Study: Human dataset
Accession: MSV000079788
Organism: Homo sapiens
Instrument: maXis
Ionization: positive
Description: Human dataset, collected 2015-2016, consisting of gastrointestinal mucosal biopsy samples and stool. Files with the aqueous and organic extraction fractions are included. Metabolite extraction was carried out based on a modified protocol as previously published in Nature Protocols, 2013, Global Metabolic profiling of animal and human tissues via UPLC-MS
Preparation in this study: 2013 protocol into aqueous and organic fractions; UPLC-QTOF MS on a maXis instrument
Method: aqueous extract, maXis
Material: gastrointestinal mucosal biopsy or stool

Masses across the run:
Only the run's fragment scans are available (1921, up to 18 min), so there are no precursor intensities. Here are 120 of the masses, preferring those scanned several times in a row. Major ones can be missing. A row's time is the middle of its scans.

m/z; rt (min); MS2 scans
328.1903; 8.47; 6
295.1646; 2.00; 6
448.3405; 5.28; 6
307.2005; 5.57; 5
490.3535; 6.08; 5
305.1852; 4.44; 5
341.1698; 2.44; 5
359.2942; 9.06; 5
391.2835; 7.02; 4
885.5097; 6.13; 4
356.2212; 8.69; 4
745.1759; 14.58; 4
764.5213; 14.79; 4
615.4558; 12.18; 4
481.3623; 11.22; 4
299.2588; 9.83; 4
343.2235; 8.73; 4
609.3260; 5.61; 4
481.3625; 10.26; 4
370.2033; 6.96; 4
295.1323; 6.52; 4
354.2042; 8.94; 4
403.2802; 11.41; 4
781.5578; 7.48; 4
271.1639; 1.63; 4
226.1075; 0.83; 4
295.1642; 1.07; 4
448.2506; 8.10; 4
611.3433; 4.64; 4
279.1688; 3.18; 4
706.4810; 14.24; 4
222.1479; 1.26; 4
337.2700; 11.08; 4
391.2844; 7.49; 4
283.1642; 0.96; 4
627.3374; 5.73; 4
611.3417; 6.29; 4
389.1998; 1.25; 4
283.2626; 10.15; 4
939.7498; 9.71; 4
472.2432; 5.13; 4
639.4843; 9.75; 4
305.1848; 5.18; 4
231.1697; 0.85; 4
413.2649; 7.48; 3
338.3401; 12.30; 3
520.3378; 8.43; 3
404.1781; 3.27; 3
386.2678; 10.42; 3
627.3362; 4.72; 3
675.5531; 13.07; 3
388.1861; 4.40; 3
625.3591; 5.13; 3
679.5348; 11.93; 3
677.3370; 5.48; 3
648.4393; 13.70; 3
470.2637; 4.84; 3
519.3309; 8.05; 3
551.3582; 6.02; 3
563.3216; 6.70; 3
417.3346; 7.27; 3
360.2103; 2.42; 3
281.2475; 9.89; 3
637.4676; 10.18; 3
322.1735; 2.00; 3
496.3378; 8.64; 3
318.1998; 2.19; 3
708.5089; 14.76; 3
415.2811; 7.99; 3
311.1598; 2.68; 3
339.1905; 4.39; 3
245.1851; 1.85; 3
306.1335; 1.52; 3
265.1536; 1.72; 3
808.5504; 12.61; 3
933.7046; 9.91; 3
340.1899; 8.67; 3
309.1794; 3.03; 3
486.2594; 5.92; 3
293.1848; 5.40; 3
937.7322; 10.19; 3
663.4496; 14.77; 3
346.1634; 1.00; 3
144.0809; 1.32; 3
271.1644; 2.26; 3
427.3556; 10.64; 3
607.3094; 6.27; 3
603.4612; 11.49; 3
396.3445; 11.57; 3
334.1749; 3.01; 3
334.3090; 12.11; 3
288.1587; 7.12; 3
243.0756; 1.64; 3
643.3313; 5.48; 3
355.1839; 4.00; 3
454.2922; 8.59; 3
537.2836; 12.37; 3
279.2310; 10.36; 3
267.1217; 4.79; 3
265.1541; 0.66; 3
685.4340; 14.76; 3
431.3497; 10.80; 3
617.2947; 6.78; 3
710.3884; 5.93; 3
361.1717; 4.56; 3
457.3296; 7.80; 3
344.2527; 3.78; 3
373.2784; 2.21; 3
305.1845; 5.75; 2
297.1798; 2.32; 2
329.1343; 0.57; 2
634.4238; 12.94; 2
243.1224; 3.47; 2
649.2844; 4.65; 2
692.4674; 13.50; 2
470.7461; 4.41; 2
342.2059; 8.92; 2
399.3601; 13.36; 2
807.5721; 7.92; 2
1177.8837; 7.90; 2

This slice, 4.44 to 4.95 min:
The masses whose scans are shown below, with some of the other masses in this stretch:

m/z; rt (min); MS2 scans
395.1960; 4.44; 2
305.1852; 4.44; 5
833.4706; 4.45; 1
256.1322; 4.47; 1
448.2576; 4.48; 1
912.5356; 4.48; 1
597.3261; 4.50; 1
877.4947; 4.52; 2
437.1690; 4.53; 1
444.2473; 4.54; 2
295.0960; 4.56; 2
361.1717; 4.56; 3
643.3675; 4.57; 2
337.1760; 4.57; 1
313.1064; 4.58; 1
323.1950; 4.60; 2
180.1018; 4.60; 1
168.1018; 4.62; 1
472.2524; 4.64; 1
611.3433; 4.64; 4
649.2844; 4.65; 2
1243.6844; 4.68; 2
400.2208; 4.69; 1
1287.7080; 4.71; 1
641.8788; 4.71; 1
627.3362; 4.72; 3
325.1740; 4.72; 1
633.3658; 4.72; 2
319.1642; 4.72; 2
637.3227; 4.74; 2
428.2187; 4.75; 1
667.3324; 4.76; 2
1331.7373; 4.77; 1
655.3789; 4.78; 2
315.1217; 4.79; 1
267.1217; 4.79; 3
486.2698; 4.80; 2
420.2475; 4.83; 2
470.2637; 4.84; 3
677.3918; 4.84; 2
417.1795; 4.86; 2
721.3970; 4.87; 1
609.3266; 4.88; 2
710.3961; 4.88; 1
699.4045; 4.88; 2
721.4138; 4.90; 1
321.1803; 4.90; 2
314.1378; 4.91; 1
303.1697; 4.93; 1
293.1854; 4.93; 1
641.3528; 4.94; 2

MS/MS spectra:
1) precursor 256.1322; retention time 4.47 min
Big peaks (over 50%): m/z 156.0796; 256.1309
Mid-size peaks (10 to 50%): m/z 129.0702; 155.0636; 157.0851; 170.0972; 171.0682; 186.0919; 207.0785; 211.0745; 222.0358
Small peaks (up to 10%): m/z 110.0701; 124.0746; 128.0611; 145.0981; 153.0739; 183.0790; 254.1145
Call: Neutral losses: C2H7N to 211.0745. Low-mass fragments fit 170.0972 C12H12N+, 129.0702 C10H9+.

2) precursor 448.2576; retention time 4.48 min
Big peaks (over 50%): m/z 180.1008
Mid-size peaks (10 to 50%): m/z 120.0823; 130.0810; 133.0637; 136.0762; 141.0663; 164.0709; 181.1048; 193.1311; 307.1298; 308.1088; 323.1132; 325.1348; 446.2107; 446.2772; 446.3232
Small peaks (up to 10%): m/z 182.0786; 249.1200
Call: Low-mass fragments fit 136.0762 C8H10NO+. Possible markers: 136.0762 (tyrosine immonium).

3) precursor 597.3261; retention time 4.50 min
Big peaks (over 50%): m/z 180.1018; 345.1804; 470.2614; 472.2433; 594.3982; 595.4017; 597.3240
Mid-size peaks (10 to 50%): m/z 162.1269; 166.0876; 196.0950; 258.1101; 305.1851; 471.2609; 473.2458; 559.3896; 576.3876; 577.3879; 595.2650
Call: Low-mass fragments fit 162.1269 C11H16N+.

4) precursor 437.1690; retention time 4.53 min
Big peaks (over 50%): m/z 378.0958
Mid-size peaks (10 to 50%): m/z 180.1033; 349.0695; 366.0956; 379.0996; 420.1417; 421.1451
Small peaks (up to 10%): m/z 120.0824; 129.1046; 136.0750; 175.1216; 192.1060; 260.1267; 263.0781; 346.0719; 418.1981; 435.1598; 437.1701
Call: Tentative formulas, best first: C16H29N4O8S+ 0.28. Neutral losses: C3H9N to 378.0958.

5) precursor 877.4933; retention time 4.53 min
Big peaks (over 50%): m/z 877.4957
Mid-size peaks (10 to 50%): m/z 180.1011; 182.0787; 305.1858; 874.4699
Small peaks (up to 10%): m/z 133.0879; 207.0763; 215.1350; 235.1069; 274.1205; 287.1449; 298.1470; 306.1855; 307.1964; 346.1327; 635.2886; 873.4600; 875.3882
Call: Ion formula probably C38H78NaO20+. Another ion of the same compound would help confirm this.

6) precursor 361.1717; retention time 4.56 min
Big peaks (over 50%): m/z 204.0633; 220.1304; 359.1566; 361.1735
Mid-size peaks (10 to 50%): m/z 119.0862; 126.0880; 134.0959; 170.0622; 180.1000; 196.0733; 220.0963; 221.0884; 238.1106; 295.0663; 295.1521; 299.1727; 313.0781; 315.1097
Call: Low-mass fragments fit 134.0959 C9H12N+, 119.0862 C9H11+.

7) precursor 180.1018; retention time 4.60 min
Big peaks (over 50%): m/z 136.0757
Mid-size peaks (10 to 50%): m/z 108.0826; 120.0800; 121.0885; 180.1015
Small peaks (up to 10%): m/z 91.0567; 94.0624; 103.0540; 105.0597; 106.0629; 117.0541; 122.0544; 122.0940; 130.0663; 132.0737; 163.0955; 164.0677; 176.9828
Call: Ion C10H14NO2+, likely [M+H]+ of C10H13NO2; structure open.
Chance of each structure for C10H13NO2 [M+H]+: 0.15 CC(=O)C1=C2CCCNC2=C(O)C1; 0.13 4-[2-hydroxyethyl(methyl)amino]benzaldehyde, CN(CCO)c1ccc(C=O)cc1; 0.72 other
Fragment ions: 103.0540 C8H7+ loss of C2H7NO2; 120.0800 C8H10N+ loss of C2H4O2; 121.0885 C8H11N+•; 136.0757 C8H10NO+ loss of C2H4O; 180.1015 precursor

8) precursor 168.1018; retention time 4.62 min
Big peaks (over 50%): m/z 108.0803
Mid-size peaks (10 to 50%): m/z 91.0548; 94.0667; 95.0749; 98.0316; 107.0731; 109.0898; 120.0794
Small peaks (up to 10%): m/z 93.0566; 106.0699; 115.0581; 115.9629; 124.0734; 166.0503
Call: Ion C9H14NO2+, likely [M+H]+ of C9H13NO2; structure open.
Fragment ions: 91.0548 C7H7+ loss of C2H7NO2; 107.0731 C7H9N+•; 108.0803 C7H10N+ loss of C2H4O2

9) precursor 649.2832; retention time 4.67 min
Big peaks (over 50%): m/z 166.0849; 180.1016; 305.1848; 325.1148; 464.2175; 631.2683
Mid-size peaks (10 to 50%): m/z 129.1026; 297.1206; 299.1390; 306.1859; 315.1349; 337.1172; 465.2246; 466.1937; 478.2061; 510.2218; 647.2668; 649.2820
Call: Ion C34H41N4O9+, likely [M+H]+ of C34H40N4O9; structure open. Class: Tetrapyrroles and derivatives. A better scan would help confirm this.
Chance of each structure for C34H40N4O9 [M+H]+: 0.10 CC1=C(CCO)C(=O)NC1Cc1[nH]c(C2c3[nH]c(Cc4[nH]c(C=O)c(C)c4CCO)c(C)c3C(=O)C2C(=O)O)c(CCC(=O)O)c1C (in silico); 0.90 other
Fragment ions: 129.1026 C6H13N2O+; 166.0849 C7H10N4O+•; 180.1016 C10H14NO2+; 299.1390 C17H19N2O3+; 305.1848 C17H25N2O3+; 315.1349 C17H19N2O4+; 325.1148 C13H17N4O6+; 337.1172 C19H17N2O4+; 464.2175 C26H30N3O5+; 466.1937 C22H30N2O9+•; 478.2061 C24H32NO9+; 510.2218 C27H32N3O7+; 649.2820 precursor

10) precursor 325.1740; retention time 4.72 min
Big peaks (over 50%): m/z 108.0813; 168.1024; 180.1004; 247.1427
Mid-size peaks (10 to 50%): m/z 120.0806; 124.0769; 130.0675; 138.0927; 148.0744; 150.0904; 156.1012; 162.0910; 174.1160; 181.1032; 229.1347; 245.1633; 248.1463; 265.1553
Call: Ion formula probably C16H25N2O5+.
Fragment ions: 108.0813 C7H10N+; 120.0806 C8H10N+; 150.0904 C9H12NO+; 156.1012 C8H14NO2+; 162.0910 C10H12NO+; 168.1024 C9H14NO2+; 174.1160 C11H14N2+•; 229.1347 C14H17N2O+; 245.1633 C15H21N2O+ loss of CH4O4; 247.1427 C14H19N2O2+ loss of C2H6O3; 265.1553 C14H21N2O3+ loss of C2H4O2

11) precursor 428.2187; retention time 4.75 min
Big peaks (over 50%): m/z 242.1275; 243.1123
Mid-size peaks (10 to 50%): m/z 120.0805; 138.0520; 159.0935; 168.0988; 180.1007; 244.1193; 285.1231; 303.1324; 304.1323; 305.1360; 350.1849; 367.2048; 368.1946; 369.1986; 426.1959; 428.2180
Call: Ion formula probably C23H30N3O5+. A better scan would help confirm this.
Fragment ions: 120.0805 C8H10N+; 168.0988 C4H14N3O4+; 242.1275 C14H16N3O+; 243.1123 C14H15N2O2+; 244.1193 C11H18NO5+; 285.1231 C16H17N2O3+; 303.1324 C16H19N2O4+; 304.1323 C20H18NO2+; 305.1360 C15H19N3O4+•; 350.1849 C21H24N3O2+ loss of C2H6O3; 368.1946 C21H26N3O3+ loss of C2H4O2; 428.2180 precursor

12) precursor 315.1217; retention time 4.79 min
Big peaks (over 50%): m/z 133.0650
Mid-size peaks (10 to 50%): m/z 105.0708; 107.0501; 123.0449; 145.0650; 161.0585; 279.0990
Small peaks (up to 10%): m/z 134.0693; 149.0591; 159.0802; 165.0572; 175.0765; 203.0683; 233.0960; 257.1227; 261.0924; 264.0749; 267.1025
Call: Ion C18H19O5+, likely [M+H]+ of C18H18O5; structure open. Class: Furanoid lignans.
Chance of each structure for C18H18O5 [M+H]+: 0.21 5-Hydroxyenterolactone, O=C1OCC(Cc2cccc(O)c2)C1Cc1cc(O)cc(O)c1; 0.10 4'-Hydroxyenterolactone, O=C1OCC(Cc2ccc(O)c(O)c2)C1Cc1cccc(O)c1; 0.08 4-Hydroxyenterolactone, O=C1OCC(Cc2cccc(O)c2)C1Cc1ccc(O)c(O)c1; 0.04 2-Hydroxyenterolactone, O=C1OCC(Cc2cccc(O)c2)C1Cc1cccc(O)c1O; 0.04 6-Hydroxyenterolactone, O=C1OCC(Cc2cccc(O)c2)C1Cc1cc(O)ccc1O; 0.53 other
Fragment ions: 123.0449 C7H7O2+; 133.0650 C9H9O+; 145.0650 C10H9O+; 149.0591 C9H9O2+; 159.0802 C11H11O+; 233.0960 C17H13O+; 261.0924 C18H13O2+ loss of 3 H2O; 267.1025 C17H15O3+ loss of CH4O2

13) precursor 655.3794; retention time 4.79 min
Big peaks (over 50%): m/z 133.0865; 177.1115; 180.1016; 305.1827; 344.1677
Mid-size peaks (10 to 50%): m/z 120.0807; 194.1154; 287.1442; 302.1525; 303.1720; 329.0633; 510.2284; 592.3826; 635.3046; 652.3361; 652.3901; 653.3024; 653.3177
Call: Low-mass fragments fit 133.0865 C6H13O3+, 120.0807 C8H10N+. Possible markers: 133.0865 (polyethylene glycol unit), 120.0807 (phenylalanine immonium).

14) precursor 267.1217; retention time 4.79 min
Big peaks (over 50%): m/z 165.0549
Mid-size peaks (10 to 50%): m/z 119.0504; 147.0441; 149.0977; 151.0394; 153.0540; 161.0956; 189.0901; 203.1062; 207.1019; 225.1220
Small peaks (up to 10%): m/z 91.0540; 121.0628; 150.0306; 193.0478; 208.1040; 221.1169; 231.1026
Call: Composition C14H19O5+; not identified further.
Fragment ions: 91.0540 C7H7+; 147.0441 C9H7O2+; 151.0394 C8H7O3+; 153.0540 C8H9O3+; 161.0956 C11H13O+; 165.0549 C9H9O3+; 189.0901 C12H13O2+ loss of C2H6O3; 203.1062 C13H15O2+ loss of CH2O2 + H2O; 207.1019 C12H15O3+ loss of C2H4O2; 221.1169 C13H17O3+ loss of CH2O2; 231.1026 C14H15O3+ loss of 2 H2O

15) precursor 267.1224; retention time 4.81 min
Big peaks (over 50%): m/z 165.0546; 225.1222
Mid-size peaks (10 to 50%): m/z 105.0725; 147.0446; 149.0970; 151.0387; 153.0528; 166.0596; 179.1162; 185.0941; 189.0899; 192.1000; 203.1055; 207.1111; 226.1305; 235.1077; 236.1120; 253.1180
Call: Ion formula probably C14H19O5+. Some main peaks are unassigned, so the spectrum may be mixed.

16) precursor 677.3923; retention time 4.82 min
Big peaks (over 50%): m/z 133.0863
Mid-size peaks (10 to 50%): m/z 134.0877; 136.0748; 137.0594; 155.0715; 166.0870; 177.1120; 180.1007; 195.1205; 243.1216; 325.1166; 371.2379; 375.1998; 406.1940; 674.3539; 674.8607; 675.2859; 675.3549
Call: Low-mass fragments fit 166.0870 C9H12NO2+, 133.0863 C6H13O3+. Possible markers: 133.0863 (polyethylene glycol unit).

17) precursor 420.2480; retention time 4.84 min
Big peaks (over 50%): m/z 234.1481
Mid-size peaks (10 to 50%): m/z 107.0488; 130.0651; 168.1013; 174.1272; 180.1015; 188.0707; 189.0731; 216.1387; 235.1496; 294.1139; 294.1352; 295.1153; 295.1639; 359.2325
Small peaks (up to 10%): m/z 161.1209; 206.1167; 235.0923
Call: Ion formula probably C22H34N3O5+. A better scan would help confirm this.
Fragment ions: 107.0488 C7H7O+; 130.0651 C9H8N+; 168.1013 C9H14NO2+; 174.1272 C12H16N+; 180.1015 C10H14NO2+; 188.0707 C11H10NO2+; 206.1167 C12H16NO2+; 216.1387 C14H18NO+; 234.1481 C14H20NO2+; 294.1352 C15H20NO5+; 295.1153 C13H17N3O5+•; 295.1639 C15H23N2O4+; 359.2325 C21H31N2O3+ loss of CH3NO2

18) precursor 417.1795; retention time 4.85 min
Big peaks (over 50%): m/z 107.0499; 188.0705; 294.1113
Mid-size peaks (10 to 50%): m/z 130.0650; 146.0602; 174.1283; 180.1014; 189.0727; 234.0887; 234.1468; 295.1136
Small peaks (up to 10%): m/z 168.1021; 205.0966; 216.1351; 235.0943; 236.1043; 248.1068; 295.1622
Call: Ion C25H25N2O4+, likely [M+H]+ of C25H24N2O4; structure open.
Fragment ions: 107.0499 C7H7O+; 130.0650 C9H8N+; 146.0602 C9H8NO+; 168.1021 C9H14NO2+; 174.1283 C12H16N+; 180.1014 C10H14NO2+; 188.0705 C11H10NO2+; 205.0966 C11H13N2O2+; 234.0887 C13H14O4+•; 248.1068 C17H14NO+; 294.1113 C18H16NO3+

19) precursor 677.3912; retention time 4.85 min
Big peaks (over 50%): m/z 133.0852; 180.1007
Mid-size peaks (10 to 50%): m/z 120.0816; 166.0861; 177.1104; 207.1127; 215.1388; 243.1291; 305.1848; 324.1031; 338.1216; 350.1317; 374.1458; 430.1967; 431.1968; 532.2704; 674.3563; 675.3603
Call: Low-mass fragments fit 120.0816 C8H10N+. Possible markers: 120.0816 (phenylalanine immonium).

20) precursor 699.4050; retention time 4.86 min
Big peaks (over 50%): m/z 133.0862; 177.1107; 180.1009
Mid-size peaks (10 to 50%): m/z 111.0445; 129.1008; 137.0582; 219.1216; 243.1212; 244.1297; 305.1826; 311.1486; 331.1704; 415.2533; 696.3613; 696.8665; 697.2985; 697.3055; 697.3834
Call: Low-mass fragments fit 133.0862 C6H13O3+, 111.0445 C6H7O2+. Possible markers: 133.0862 (polyethylene glycol unit).

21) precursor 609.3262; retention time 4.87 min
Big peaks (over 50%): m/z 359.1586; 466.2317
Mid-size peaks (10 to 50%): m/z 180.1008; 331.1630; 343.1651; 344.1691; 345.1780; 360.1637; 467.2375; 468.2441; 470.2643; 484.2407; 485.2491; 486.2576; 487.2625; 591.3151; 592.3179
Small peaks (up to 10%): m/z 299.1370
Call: Ion C33H45N4O7+, likely [M+H]+ of C33H44N4O7; structure open.
Fragment ions: 343.1651 C19H23N2O4+; 344.1691 C16H26NO7+; 359.1586 C19H23N2O5+; 466.2317 C26H32N3O5+; 470.2643 C26H36N3O5+; 485.2491 C26H35N3O6+•; 486.2576 C26H36N3O6+; 591.3151 C33H43N4O6+ loss of H2O

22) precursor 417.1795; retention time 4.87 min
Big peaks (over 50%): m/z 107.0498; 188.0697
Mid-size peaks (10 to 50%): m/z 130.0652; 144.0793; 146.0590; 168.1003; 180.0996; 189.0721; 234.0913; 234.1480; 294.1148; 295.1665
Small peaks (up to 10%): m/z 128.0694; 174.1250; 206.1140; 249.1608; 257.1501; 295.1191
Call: Ion C25H25N2O4+, likely [M+H]+ of C25H24N2O4; structure open. A better scan would help confirm this.
Fragment ions: 107.0498 C7H7O+; 130.0652 C9H8N+; 146.0590 C9H8NO+; 188.0697 C11H10NO2+; 234.0913 C16H12NO+; 294.1148 C21H14N2+•

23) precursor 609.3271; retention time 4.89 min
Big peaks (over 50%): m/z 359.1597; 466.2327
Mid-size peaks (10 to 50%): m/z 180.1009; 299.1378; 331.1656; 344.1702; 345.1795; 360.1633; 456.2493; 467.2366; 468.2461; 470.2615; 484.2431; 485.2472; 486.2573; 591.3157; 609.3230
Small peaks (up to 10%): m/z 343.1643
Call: Ion C33H45N4O7+, likely [M+H]+ of C33H44N4O7; structure open. Class: Tetrapyrroles and derivatives.
Fragment ions: 299.1378 C17H19N2O3+; 331.1656 C18H23N2O4+; 343.1643 C19H23N2O4+; 344.1702 C16H26NO7+; 345.1795 C19H25N2O4+; 359.1597 C19H23N2O5+; 456.2493 C25H34N3O5+; 466.2327 C26H32N3O5+; 484.2431 C26H34N3O6+; 486.2573 C26H36N3O6+; 591.3157 C33H43N4O6+ loss of H2O; 609.3230 precursor

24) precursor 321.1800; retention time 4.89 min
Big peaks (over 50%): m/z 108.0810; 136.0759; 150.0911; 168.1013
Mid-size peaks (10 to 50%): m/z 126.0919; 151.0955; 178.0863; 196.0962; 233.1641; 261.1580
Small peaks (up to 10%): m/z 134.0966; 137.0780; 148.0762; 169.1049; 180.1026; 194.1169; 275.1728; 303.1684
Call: Composition C17H25N2O4+; not identified further.
Fragment ions: 108.0810 C7H10N+; 126.0919 C7H12NO+; 134.0966 C9H12N+; 136.0759 C8H10NO+; 148.0762 C9H10NO+; 150.0911 C9H12NO+; 168.1013 C9H14NO2+; 178.0863 C10H12NO2+; 180.1026 C10H14NO2+; 194.1169 C11H16NO2+; 196.0962 C10H14NO3+; 233.1641 C14H21N2O+ loss of C3H4O3; 303.1684 C17H23N2O3+ loss of H2O

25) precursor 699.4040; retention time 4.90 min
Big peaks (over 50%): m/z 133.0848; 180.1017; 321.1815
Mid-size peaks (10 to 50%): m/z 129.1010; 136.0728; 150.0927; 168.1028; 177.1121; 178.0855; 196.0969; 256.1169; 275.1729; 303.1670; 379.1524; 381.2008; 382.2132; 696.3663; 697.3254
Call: Low-mass fragments fit 168.1028 C9H14NO2+.

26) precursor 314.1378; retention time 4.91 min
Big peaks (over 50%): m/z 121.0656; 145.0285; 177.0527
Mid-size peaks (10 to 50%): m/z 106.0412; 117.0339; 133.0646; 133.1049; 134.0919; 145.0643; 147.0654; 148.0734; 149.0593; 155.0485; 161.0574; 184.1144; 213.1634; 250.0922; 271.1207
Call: [M+H]+ of C18H19NO4; probably feruloyltyramine, COc1cc(C=CC(=O)NCCc2ccc(O)cc2)ccc1O or a near isomer.
Chance of each structure for C18H19NO4 [M+H]+: 0.35 feruloyltyramine, COc1cc(C=CC(=O)NCCc2ccc(O)cc2)ccc1O; 0.23 COc1ccc(C=CC(=O)NCCc2ccc(O)cc2)cc1O; 0.08 COc1cc(C=CC(=O)NCCc2cccc(O)c2)ccc1O; 0.34 other
Fragment ions: 106.0412 C7H6O+•; 117.0339 C8H5O+; 121.0656 C8H9O+; 133.0646 C9H9O+; 145.0285 C9H5O2+; 145.0643 C10H9O+; 147.0654 C6H11O4+; 149.0593 C9H9O2+; 155.0485 C11H7O+; 271.1207 C16H17NO3+•

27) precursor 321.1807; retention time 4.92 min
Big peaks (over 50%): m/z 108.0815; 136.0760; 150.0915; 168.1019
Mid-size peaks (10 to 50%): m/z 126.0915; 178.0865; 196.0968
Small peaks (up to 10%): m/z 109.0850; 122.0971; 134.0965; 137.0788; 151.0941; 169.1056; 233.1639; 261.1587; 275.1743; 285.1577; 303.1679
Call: Ion C17H25N2O4+, likely [M+H]+ of C17H24N2O4; structure open.
Fragment ions: 108.0815 C7H10N+; 122.0971 C8H12N+; 126.0915 C7H12NO+; 134.0965 C9H12N+; 136.0760 C8H10NO+; 150.0915 C9H12NO+; 168.1019 C9H14NO2+; 178.0865 C10H12NO2+; 196.0968 C10H14NO3+; 233.1639 C14H21N2O+ loss of C3H4O3; 261.1587 C15H21N2O2+ loss of C2H4O2; 275.1743 C16H23N2O2+ loss of CH2O2

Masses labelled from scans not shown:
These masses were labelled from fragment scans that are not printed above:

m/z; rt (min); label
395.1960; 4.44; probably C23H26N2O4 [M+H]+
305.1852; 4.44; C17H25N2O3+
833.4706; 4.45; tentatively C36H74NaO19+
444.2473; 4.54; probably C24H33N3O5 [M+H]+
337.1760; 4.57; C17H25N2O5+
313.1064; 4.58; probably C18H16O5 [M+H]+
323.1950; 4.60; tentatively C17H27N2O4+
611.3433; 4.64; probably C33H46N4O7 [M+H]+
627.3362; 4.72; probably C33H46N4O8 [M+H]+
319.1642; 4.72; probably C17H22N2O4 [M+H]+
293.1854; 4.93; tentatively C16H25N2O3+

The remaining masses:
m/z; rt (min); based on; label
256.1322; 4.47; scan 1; not assigned
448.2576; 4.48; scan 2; not assigned
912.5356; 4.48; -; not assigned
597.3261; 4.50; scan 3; not assigned
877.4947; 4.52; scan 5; tentatively C38H78NaO20+
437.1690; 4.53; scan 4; not assigned
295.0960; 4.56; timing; probably [M+H-H2O]+ of the molecule that gives 313.1064 (C18H16O5)
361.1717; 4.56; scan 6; not assigned
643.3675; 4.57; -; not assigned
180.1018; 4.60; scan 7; probably C10H13NO2 [M+H]+
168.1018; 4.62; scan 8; probably C9H13NO2 [M+H]+
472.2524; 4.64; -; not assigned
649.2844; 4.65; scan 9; probably C34H40N4O9 [M+H]+
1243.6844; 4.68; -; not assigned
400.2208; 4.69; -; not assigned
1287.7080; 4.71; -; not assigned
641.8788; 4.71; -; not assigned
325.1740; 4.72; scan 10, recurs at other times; tentatively C16H25N2O5+ (perhaps background, or a peak's tail)
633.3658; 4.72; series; probably an ethoxylated polymer, one of a series with steps of C2H4O
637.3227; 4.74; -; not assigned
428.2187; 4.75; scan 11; tentatively C23H30N3O5+
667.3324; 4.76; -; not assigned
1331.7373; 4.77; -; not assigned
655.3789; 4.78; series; probably an ethoxylated polymer, one of a series with steps of C2H4O
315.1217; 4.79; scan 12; probably C18H18O5 [M+H]+
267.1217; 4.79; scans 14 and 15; C14H19O5+
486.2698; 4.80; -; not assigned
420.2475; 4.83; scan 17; tentatively C22H34N3O5+
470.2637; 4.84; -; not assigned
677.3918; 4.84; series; probably an ethoxylated polymer, one of a series with steps of C2H4O
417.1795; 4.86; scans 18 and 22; probably C25H24N2O4 [M+H]+
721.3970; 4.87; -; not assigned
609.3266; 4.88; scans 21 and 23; probably C33H44N4O7 [M+H]+
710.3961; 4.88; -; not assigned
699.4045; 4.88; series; probably an ethoxylated polymer, one of a series with steps of C2H4O
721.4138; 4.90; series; probably an ethoxylated polymer, one of a series with steps of C2H4O
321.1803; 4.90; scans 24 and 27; probably C17H24N2O4 [M+H]+
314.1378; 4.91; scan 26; likely feruloyltyramine or an isomer, C18H19NO4 [M+H]+
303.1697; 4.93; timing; probably [M+H-H2O]+ of the molecule that gives 321.1803 (C17H24N2O4)
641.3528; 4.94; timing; probably [2M+H]+ of the molecule that gives 321.1803 (C17H24N2O4)

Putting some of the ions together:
- At 4.58 min, 2 masses probably come from one molecule, C18H16O5: 313.1064 [M+H]+ and 295.0960 [M+H-H2O]+.
- At 4.90 min, 3 masses probably come from one molecule, C17H24N2O4: 321.1803 [M+H]+, 303.1697 [M+H-H2O]+ and 641.3528 [2M+H]+.